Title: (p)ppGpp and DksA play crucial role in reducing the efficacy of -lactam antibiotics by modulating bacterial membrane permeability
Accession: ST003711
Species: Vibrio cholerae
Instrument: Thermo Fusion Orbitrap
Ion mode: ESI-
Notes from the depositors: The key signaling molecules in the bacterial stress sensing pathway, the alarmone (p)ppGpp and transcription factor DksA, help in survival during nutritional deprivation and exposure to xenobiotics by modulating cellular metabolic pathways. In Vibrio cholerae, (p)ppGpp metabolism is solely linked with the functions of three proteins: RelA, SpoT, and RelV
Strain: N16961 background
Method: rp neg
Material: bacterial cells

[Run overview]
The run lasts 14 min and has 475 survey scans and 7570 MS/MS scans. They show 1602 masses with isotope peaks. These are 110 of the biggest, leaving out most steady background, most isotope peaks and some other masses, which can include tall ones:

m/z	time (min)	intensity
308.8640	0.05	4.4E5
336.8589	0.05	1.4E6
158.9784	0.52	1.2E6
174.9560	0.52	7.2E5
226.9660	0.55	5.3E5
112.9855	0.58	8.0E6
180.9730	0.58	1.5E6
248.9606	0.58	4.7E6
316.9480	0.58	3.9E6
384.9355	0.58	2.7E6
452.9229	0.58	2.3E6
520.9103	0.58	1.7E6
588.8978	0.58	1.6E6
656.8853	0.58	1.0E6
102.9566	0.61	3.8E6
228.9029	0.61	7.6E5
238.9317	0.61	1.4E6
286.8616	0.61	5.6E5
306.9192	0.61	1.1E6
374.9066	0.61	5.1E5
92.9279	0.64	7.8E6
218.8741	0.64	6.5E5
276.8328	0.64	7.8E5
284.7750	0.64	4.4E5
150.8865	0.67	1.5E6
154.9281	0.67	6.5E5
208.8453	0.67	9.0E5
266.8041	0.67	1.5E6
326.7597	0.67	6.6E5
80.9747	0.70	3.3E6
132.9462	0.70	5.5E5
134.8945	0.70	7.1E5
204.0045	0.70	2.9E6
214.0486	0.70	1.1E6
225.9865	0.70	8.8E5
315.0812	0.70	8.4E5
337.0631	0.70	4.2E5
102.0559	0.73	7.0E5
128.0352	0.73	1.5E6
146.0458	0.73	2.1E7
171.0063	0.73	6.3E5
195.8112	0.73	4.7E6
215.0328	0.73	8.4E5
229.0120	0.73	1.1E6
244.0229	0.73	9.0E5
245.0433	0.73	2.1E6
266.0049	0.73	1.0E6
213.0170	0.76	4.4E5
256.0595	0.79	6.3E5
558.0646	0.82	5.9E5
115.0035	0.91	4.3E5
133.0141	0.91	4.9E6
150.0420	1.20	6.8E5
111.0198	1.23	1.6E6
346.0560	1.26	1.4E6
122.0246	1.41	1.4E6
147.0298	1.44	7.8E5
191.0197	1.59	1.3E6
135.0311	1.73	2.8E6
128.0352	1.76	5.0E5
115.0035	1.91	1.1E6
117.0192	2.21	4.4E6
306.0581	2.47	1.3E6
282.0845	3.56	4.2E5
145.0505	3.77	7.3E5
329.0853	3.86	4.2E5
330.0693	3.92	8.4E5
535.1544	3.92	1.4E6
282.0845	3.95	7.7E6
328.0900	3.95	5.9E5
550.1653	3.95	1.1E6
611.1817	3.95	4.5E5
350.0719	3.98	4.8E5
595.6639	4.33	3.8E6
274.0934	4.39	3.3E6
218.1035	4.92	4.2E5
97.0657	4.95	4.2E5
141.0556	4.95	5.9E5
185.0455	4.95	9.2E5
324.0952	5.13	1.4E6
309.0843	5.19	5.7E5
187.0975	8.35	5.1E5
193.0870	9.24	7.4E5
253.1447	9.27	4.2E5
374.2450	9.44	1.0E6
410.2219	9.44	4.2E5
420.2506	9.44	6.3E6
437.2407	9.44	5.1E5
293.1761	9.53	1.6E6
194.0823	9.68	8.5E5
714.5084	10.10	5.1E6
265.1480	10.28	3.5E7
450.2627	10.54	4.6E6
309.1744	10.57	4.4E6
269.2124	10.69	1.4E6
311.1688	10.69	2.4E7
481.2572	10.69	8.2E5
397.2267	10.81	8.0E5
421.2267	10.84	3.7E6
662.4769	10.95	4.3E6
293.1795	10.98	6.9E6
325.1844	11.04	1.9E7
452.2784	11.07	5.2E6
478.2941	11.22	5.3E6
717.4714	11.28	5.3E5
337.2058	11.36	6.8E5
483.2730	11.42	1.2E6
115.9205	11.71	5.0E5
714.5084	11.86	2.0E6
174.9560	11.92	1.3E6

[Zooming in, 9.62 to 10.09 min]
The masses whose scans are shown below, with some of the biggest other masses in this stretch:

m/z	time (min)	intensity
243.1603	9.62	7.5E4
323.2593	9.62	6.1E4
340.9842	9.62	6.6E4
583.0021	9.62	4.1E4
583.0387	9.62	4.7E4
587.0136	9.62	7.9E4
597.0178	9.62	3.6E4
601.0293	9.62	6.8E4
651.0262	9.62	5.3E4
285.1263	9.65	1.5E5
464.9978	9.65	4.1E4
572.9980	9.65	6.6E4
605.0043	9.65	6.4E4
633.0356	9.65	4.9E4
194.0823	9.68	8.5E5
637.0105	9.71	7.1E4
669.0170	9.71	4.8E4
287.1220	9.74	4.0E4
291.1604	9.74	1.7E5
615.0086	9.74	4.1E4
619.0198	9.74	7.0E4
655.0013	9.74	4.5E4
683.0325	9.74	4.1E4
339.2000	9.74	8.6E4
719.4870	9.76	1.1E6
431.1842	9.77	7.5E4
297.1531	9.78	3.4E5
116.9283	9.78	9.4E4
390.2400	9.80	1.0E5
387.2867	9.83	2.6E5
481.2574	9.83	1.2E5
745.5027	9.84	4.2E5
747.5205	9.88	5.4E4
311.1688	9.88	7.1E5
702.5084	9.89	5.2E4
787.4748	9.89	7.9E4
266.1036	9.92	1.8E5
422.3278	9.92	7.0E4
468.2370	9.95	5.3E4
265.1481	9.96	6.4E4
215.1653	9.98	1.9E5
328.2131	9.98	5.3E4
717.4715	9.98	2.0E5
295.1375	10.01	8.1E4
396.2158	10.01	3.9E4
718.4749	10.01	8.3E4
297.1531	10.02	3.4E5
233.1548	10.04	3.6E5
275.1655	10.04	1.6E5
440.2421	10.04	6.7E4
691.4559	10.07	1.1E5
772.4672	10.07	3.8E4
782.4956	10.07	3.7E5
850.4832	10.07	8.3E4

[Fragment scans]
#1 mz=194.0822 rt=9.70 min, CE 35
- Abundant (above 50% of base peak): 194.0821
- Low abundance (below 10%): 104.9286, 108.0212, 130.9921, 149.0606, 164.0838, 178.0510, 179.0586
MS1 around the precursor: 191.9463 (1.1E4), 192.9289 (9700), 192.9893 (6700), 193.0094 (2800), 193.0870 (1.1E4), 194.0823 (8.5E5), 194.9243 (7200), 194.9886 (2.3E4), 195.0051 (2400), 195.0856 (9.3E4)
Likely formula C10H13NO3 ([M-H]-, ion C10H12NO3-). Estimated probability 1.00.
Ranked candidates for C10H13NO3 [M-H]-:
  15% 2-tert-butyl-4-nitrophenol, CC(C)(C)c1cc([N+](=O)[O-])ccc1O
  85% not listed
Peaks:
  194.0821 C10H12NO3- (precursor)
  179.0586 C9H9NO3-•
  178.0510 C9H8NO3- (loss of CH4)
  149.0606 C9H9O2- (loss of CH3NO)

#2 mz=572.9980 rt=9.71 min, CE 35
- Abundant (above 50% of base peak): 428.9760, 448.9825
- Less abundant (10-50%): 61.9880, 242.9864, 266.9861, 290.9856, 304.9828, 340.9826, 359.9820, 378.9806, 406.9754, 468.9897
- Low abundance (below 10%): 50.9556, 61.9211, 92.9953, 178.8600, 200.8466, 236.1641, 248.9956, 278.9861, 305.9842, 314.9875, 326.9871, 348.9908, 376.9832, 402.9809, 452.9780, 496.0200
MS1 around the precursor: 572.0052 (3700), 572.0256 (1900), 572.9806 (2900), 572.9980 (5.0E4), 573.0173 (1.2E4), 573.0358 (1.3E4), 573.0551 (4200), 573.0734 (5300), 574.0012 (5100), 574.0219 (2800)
Likely inorganic or metal-containing ion. Estimated probability 0.80.

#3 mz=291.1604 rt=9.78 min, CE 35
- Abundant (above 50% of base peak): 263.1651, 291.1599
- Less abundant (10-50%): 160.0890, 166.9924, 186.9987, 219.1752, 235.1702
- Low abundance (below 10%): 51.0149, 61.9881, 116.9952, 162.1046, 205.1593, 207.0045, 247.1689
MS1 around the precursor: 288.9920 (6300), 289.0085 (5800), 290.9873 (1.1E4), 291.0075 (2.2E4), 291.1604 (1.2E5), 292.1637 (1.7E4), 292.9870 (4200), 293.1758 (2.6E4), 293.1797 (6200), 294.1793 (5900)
Likely formula C17H24O4 ([M-H]-, ion C17H23O4-). Estimated probability 0.99.
Ranked candidates for C17H24O4 [M-H]-:
  15% 3-(3,5-ditert-butyl-4-hydroxyphenyl)-2-oxopropanoic acid, CC(C)(C)c1cc(CC(=O)C(=O)O)cc(C(C)(C)C)c1O
  85% not listed
Peaks:
  291.1599 C17H23O4- (precursor)
  263.1651 C16H23O3- (loss of CO)
  235.1702 C15H23O2- (loss of C2O2)
  219.1752 C15H23O- (loss of C2O3)
  205.1593 C14H21O- (loss of C3H2O3)
  160.0890 C11H12O-•

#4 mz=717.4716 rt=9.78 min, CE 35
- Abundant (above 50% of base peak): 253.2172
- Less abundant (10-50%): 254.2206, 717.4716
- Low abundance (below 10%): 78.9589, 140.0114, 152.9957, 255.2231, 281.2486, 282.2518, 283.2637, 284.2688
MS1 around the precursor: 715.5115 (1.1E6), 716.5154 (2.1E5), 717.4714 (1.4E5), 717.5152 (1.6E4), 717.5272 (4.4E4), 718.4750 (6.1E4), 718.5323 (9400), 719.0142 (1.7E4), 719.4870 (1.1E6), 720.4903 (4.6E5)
phosphatidylglycerol (or its isomer BMP); PG 16:1_16:1; C38H71O10P; [M-H]-.
Peaks:
  717.4716 C38H70O10P- (precursor)
  283.2637 C18H35O2-
  281.2486 C18H33O2-
  253.2172 C16H29O2-

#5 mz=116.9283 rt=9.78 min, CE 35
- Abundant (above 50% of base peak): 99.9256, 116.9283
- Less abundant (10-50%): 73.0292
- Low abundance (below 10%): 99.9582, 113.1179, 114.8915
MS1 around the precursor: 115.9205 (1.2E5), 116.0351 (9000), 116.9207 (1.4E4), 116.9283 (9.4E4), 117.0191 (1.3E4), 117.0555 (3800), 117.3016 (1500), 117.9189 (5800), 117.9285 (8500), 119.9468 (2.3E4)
Likely inorganic or metal-containing ion. Estimated probability 0.65.

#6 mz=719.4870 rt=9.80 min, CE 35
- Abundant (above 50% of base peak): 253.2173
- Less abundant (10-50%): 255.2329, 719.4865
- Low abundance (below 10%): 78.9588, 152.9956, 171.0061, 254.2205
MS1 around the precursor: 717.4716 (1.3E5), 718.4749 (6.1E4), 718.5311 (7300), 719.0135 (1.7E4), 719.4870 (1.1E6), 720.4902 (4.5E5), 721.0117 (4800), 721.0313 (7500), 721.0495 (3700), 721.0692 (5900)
Fragments are those of a phosphatidylglycerol (or its isomer BMP). Mass fits PG 16:0_16:1, C38H73O10P, as [M-H]-.
Peaks:
  719.4865 C38H72O10P- (precursor)
  255.2329 C16H31O2-
  253.2173 C16H29O2-
  152.9956 C3H6O5P-

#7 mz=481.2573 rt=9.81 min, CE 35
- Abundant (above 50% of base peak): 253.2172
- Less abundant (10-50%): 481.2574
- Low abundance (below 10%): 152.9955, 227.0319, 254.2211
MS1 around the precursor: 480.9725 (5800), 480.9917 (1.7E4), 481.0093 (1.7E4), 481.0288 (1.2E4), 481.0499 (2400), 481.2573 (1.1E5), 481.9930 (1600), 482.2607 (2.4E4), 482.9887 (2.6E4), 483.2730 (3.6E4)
Level 3: LPG 16:1 | C22H43O9P | [M-H]-.
Peaks:
  481.2574 C22H42O9P- (precursor)
  253.2172 C16H29O2-
  152.9955 C3H6O5P-

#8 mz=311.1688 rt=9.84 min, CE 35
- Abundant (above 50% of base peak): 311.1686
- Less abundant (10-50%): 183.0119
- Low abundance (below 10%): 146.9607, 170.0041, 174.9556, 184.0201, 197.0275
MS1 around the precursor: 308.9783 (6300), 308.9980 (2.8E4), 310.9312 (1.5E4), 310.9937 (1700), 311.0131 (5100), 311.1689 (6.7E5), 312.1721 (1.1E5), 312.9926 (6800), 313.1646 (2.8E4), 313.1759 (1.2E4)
Likely formula C17H28O3S ([M-H]-, ion C17H27O3S-). Estimated probability 0.99. Likely class: Benzene and substituted derivatives.
Ranked candidates for C17H28O3S [M-H]-:
  13% 4-undecan-3-ylbenzenesulfonic acid, CCCCCCCCC(CC)c1ccc(S(=O)(=O)O)cc1
  11% 4-undecan-6-ylbenzenesulfonic acid, CCCCCC(CCCCC)c1ccc(S(=O)(=O)O)cc1
  7% C11-LAS, CCCCCCC(CCCC)c1ccc(S(=O)(=O)O)cc1
  7% 4-undecan-2-ylbenzenesulfonic acid, CCCCCCCCCC(C)c1ccc(S(=O)(=O)O)cc1
  62% not listed
Peaks:
  311.1686 C17H27O3S- (precursor)
  184.0201 C8H8O3S-•
  183.0119 C8H7O3S- (loss of C9H20)

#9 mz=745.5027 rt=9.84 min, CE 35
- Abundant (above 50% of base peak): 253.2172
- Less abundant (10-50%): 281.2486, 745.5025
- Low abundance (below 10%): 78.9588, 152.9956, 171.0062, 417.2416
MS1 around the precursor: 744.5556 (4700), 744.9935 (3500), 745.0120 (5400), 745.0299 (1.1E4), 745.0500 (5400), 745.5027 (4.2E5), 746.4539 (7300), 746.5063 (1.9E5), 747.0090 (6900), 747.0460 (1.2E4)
Lipid: PG 16:1_18:1 (C40H75O10P, [M-H]-).
Peaks:
  745.5025 C40H74O10P- (precursor)
  281.2486 C18H33O2-
  253.2172 C16H29O2-
  152.9956 C3H6O5P-
  78.9588 O3P-

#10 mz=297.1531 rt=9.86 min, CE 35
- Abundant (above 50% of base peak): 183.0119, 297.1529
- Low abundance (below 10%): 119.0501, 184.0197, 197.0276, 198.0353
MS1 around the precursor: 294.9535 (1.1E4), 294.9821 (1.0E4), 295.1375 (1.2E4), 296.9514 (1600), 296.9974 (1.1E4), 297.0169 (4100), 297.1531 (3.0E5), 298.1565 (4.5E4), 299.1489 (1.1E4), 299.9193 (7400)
Likely formula C16H26O3S ([M-H]-, ion C16H25O3S-). Estimated probability 1.00.
Ranked candidates for C16H26O3S [M-H]-:
  19% 4-decan-3-ylbenzenesulfonic acid, CCCCCCCC(CC)c1ccc(S(=O)(=O)O)cc1
  7% 4-decan-2-ylbenzenesulfonic acid, CCCCCCCCC(C)c1ccc(S(=O)(=O)O)cc1
  5% 4-decylbenzenesulfonic acid, CCCCCCCCCCc1ccc(S(=O)(=O)O)cc1
  4% 4-decan-5-ylbenzenesulfonic acid, CCCCCC(CCCC)c1ccc(S(=O)(=O)O)cc1
  4% C10-LAS, CCCCCCC(CCC)c1ccc(S(=O)(=O)O)cc1
  61% not listed
Peaks:
  297.1529 C16H25O3S- (precursor)
  184.0197 C8H8O3S-•
  183.0119 C8H7O3S- (loss of C8H18)

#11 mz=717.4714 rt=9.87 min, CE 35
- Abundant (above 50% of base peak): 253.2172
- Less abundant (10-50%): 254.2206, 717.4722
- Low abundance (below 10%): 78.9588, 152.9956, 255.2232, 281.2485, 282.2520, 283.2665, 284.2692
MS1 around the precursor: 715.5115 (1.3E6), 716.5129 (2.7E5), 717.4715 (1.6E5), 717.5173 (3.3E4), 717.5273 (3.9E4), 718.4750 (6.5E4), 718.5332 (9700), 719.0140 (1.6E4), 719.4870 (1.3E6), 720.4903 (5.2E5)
[M-H]- of PG 16:1_16:1, C38H71O10P (rule-based lipid annotation). Double-bond positions are not determined.
Peaks:
  717.4722 C38H70O10P- (precursor)
  281.2485 C18H33O2-
  253.2172 C16H29O2-
  152.9956 C3H6O5P-

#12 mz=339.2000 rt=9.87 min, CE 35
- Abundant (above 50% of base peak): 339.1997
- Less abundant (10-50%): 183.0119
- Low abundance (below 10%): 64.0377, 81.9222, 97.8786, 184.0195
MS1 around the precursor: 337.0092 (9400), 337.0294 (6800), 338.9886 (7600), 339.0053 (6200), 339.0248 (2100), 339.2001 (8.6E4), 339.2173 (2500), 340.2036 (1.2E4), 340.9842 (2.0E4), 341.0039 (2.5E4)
Best ion formula, uncertain: C19H31O3S-. Estimated probability 0.53.
Ranked candidates for C19H32O3S [M-H]-:
  12% 4-tridecan-3-ylbenzenesulfonic acid, CCCCCCCCCCC(CC)c1ccc(S(=O)(=O)O)cc1
  88% not listed
Peaks:
  339.1997 C19H31O3S- (precursor)
  184.0195 C8H8O3S-•
  183.0119 C8H7O3S- (loss of C11H24)

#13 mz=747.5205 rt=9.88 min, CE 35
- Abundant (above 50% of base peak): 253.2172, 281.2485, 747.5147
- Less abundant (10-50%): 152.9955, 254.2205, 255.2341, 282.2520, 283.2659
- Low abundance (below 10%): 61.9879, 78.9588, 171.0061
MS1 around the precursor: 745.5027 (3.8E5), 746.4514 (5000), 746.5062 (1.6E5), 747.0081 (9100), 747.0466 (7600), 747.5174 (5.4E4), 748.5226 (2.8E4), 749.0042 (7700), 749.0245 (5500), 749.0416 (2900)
Level 3: PG 16:0_18:1 | C40H77O10P | [M-H]-.
Peaks:
  747.5147 C40H76O10P- (precursor)
  281.2485 C18H33O2-
  253.2172 C16H29O2-
  171.0061 C3H8O6P-
  152.9955 C3H6O5P-
  78.9588 O3P-

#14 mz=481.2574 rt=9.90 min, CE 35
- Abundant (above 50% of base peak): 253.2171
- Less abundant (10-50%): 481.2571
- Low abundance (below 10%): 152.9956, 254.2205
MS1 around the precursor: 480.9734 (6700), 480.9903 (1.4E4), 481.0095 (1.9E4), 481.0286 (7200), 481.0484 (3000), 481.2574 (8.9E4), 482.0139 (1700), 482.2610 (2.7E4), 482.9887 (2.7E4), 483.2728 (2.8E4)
Lipid: LPG 16:1 (C22H43O9P, [M-H]-).
Peaks:
  481.2571 C22H42O9P- (precursor)
  253.2171 C16H29O2-
  152.9956 C3H6O5P-

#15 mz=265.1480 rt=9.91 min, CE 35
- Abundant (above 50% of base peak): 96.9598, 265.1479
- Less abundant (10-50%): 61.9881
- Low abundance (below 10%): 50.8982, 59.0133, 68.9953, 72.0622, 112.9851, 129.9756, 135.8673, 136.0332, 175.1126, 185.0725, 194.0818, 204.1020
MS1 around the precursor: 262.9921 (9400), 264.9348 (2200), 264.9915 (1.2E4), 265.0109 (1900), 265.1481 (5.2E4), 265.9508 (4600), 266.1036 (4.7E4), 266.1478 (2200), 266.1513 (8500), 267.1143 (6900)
Composition C12H25O4S-; not identified further. Estimated probability 1.00. Likely class: Organic sulfuric acids and derivatives.
Peaks:
  265.1479 C12H25O4S- (precursor)
  175.1126 C12H15O-
  96.9598 HO4S- (loss of C12H24)
  59.0133 C2H3O2-

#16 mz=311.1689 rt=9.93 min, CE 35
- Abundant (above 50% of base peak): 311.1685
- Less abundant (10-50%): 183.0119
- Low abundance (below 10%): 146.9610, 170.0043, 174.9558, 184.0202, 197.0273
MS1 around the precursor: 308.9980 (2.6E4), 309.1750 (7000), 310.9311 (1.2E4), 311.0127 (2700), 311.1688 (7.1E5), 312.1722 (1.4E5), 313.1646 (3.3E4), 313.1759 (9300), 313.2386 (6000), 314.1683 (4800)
Likely formula C17H28O3S ([M-H]-, ion C17H27O3S-). Estimated probability 0.99.
Ranked candidates for C17H28O3S [M-H]-:
  13% 4-undecan-3-ylbenzenesulfonic acid, CCCCCCCCC(CC)c1ccc(S(=O)(=O)O)cc1
  11% 4-undecan-6-ylbenzenesulfonic acid, CCCCCC(CCCCC)c1ccc(S(=O)(=O)O)cc1
  7% C11-LAS, CCCCCCC(CCCC)c1ccc(S(=O)(=O)O)cc1
  7% 4-undecan-2-ylbenzenesulfonic acid, CCCCCCCCCC(C)c1ccc(S(=O)(=O)O)cc1
  62% not listed
Peaks:
  311.1685 C17H27O3S- (precursor)
  184.0202 C8H8O3S-•
  183.0119 C8H7O3S- (loss of C9H20)

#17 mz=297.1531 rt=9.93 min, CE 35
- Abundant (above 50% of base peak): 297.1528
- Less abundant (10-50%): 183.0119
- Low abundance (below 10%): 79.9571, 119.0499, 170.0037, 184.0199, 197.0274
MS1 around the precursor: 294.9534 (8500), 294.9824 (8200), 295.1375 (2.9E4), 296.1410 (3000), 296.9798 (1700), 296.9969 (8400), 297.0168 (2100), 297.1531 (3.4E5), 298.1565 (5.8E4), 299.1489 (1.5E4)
Likely formula C16H26O3S ([M-H]-, ion C16H25O3S-). Estimated probability 1.00. Likely class: Benzene and substituted derivatives.
Ranked candidates for C16H26O3S [M-H]-:
  19% 4-decan-3-ylbenzenesulfonic acid, CCCCCCCC(CC)c1ccc(S(=O)(=O)O)cc1
  7% 4-decan-2-ylbenzenesulfonic acid, CCCCCCCCC(C)c1ccc(S(=O)(=O)O)cc1
  5% 4-decylbenzenesulfonic acid, CCCCCCCCCCc1ccc(S(=O)(=O)O)cc1
  4% 4-decan-5-ylbenzenesulfonic acid, CCCCCC(CCCC)c1ccc(S(=O)(=O)O)cc1
  4% C10-LAS, CCCCCCC(CCC)c1ccc(S(=O)(=O)O)cc1
  61% not listed
Peaks:
  297.1528 C16H25O3S- (precursor)
  184.0199 C8H8O3S-•
  183.0119 C8H7O3S- (loss of C8H18)

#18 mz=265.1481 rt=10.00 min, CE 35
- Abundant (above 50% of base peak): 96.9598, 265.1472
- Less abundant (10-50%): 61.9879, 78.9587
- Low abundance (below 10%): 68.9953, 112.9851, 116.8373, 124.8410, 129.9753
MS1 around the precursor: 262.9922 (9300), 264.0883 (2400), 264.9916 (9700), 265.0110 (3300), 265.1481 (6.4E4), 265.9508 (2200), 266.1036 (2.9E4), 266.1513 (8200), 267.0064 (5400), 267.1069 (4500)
Composition C12H25O4S-; not identified further. Estimated probability 1.00.
Peaks:
  265.1472 C12H25O4S- (precursor)
  96.9598 HO4S- (loss of C12H24)

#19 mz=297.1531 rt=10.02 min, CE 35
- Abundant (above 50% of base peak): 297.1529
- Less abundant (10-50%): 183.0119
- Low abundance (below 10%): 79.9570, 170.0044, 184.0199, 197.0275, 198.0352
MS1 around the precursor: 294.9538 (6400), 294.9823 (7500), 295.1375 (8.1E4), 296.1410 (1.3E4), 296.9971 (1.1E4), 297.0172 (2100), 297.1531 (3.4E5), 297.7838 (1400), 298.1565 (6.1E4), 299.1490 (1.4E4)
Likely formula C16H26O3S ([M-H]-, ion C16H25O3S-). Estimated probability 1.00.
Ranked candidates for C16H26O3S [M-H]-:
  19% 4-decan-3-ylbenzenesulfonic acid, CCCCCCCC(CC)c1ccc(S(=O)(=O)O)cc1
  7% 4-decan-2-ylbenzenesulfonic acid, CCCCCCCCC(C)c1ccc(S(=O)(=O)O)cc1
  5% 4-decylbenzenesulfonic acid, CCCCCCCCCCc1ccc(S(=O)(=O)O)cc1
  4% 4-decan-5-ylbenzenesulfonic acid, CCCCCC(CCCC)c1ccc(S(=O)(=O)O)cc1
  4% C10-LAS, CCCCCCC(CCC)c1ccc(S(=O)(=O)O)cc1
  61% not listed
Peaks:
  297.1529 C16H25O3S- (precursor)
  184.0199 C8H8O3S-•
  183.0119 C8H7O3S- (loss of C8H18)

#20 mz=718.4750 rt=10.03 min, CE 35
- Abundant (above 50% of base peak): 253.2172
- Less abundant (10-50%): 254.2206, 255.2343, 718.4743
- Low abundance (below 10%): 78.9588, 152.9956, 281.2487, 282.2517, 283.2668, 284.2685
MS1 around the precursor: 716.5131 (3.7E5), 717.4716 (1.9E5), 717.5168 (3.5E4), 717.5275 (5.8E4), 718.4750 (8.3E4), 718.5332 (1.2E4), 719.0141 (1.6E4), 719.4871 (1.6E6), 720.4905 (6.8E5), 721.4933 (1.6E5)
Composition C38H70O10P-; not identified further. What was isolated is the M+1 isotope of that ion. Estimated probability 0.96.

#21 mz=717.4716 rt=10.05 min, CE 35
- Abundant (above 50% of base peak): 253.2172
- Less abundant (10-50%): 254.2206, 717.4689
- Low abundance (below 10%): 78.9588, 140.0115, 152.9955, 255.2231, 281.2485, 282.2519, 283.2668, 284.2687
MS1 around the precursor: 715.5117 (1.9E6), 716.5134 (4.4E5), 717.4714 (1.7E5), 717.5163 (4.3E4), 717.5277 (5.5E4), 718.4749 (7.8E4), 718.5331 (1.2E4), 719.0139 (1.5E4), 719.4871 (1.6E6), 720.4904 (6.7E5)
PG 16:1_16:1, C38H71O10P, [M-H]-; phosphatidylglycerol (or its isomer BMP) by its class-specific fragments.
Peaks:
  717.4689 C38H70O10P- (precursor)
  281.2485 C18H33O2-
  253.2172 C16H29O2-
  152.9955 C3H6O5P-

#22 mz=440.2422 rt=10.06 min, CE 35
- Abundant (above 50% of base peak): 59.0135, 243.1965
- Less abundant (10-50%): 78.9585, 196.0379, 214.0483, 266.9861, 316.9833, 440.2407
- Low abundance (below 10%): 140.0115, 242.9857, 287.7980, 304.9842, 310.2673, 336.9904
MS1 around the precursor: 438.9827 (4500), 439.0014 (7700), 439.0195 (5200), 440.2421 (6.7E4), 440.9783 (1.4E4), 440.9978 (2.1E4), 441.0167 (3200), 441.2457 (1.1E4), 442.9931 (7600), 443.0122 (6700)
Best ion formula, uncertain: C19H39NO8P-. Estimated probability 0.68.
Peaks:
  440.2407 C19H39NO8P- (precursor)
  243.1965 C14H27O3- (loss of C5H12NO5P)
  214.0483 C5H13NO6P-
  196.0379 C5H11NO5P-
  140.0115 C2H7NO4P-
  78.9585 O3P-
  59.0135 C2H3O2-

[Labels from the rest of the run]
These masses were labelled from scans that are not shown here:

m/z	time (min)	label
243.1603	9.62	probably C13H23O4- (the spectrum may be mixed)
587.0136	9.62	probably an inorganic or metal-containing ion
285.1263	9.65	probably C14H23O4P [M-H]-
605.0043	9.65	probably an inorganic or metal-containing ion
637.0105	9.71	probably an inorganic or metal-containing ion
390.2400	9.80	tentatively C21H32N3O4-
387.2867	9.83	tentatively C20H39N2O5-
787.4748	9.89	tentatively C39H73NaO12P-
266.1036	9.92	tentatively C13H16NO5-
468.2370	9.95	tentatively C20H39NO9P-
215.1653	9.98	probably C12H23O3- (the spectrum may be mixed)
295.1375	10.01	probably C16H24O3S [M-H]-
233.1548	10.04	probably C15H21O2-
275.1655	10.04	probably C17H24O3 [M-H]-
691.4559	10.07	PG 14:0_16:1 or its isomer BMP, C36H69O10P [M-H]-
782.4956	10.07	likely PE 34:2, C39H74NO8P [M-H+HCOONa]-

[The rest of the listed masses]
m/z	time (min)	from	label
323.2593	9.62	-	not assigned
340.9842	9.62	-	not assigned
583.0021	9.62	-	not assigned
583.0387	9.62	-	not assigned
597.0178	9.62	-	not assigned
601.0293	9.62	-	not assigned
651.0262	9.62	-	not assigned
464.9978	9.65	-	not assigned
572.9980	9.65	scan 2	probably an inorganic or metal-containing ion
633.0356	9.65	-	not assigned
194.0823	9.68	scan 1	probably C10H13NO3 [M-H]-
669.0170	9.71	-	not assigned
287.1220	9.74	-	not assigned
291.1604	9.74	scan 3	probably C17H24O4 [M-H]-
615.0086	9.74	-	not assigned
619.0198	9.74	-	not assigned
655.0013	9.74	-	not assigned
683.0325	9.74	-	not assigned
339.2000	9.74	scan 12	tentatively C19H31O3S-
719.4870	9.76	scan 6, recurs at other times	PG 16:0_16:1 or its isomer BMP, C38H73O10P [M-H]- (perhaps background, or a peak's tail)
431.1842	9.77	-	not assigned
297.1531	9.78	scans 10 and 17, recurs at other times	probably C16H26O3S [M-H]- (perhaps background, or a peak's tail)
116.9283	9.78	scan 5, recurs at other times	probably an inorganic or metal-containing ion (perhaps background, or a peak's tail)
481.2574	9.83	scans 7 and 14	LPG 16:1, C22H43O9P [M-H]-
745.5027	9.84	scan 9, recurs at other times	PG 16:1_18:1 or its isomer BMP, C40H75O10P [M-H]- (perhaps background, or a peak's tail)
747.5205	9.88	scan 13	PG 16:0_18:1 or its isomer BMP, C40H77O10P [M-H]-
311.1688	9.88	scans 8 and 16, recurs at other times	probably C17H28O3S [M-H]- (perhaps background, or a peak's tail)
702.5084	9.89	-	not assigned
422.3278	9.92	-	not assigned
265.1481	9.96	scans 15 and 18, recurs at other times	C12H25O4S- (perhaps background, or a peak's tail)
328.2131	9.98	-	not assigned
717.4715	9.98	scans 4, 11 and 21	PG 16:1_16:1 or its isomer BMP, C38H71O10P [M-H]-
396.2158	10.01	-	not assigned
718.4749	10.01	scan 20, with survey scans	probably an isotope peak of 717.4715
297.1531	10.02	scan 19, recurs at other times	probably C16H26O3S [M-H]- (perhaps background, or a peak's tail)
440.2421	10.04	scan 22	tentatively C19H39NO8P-
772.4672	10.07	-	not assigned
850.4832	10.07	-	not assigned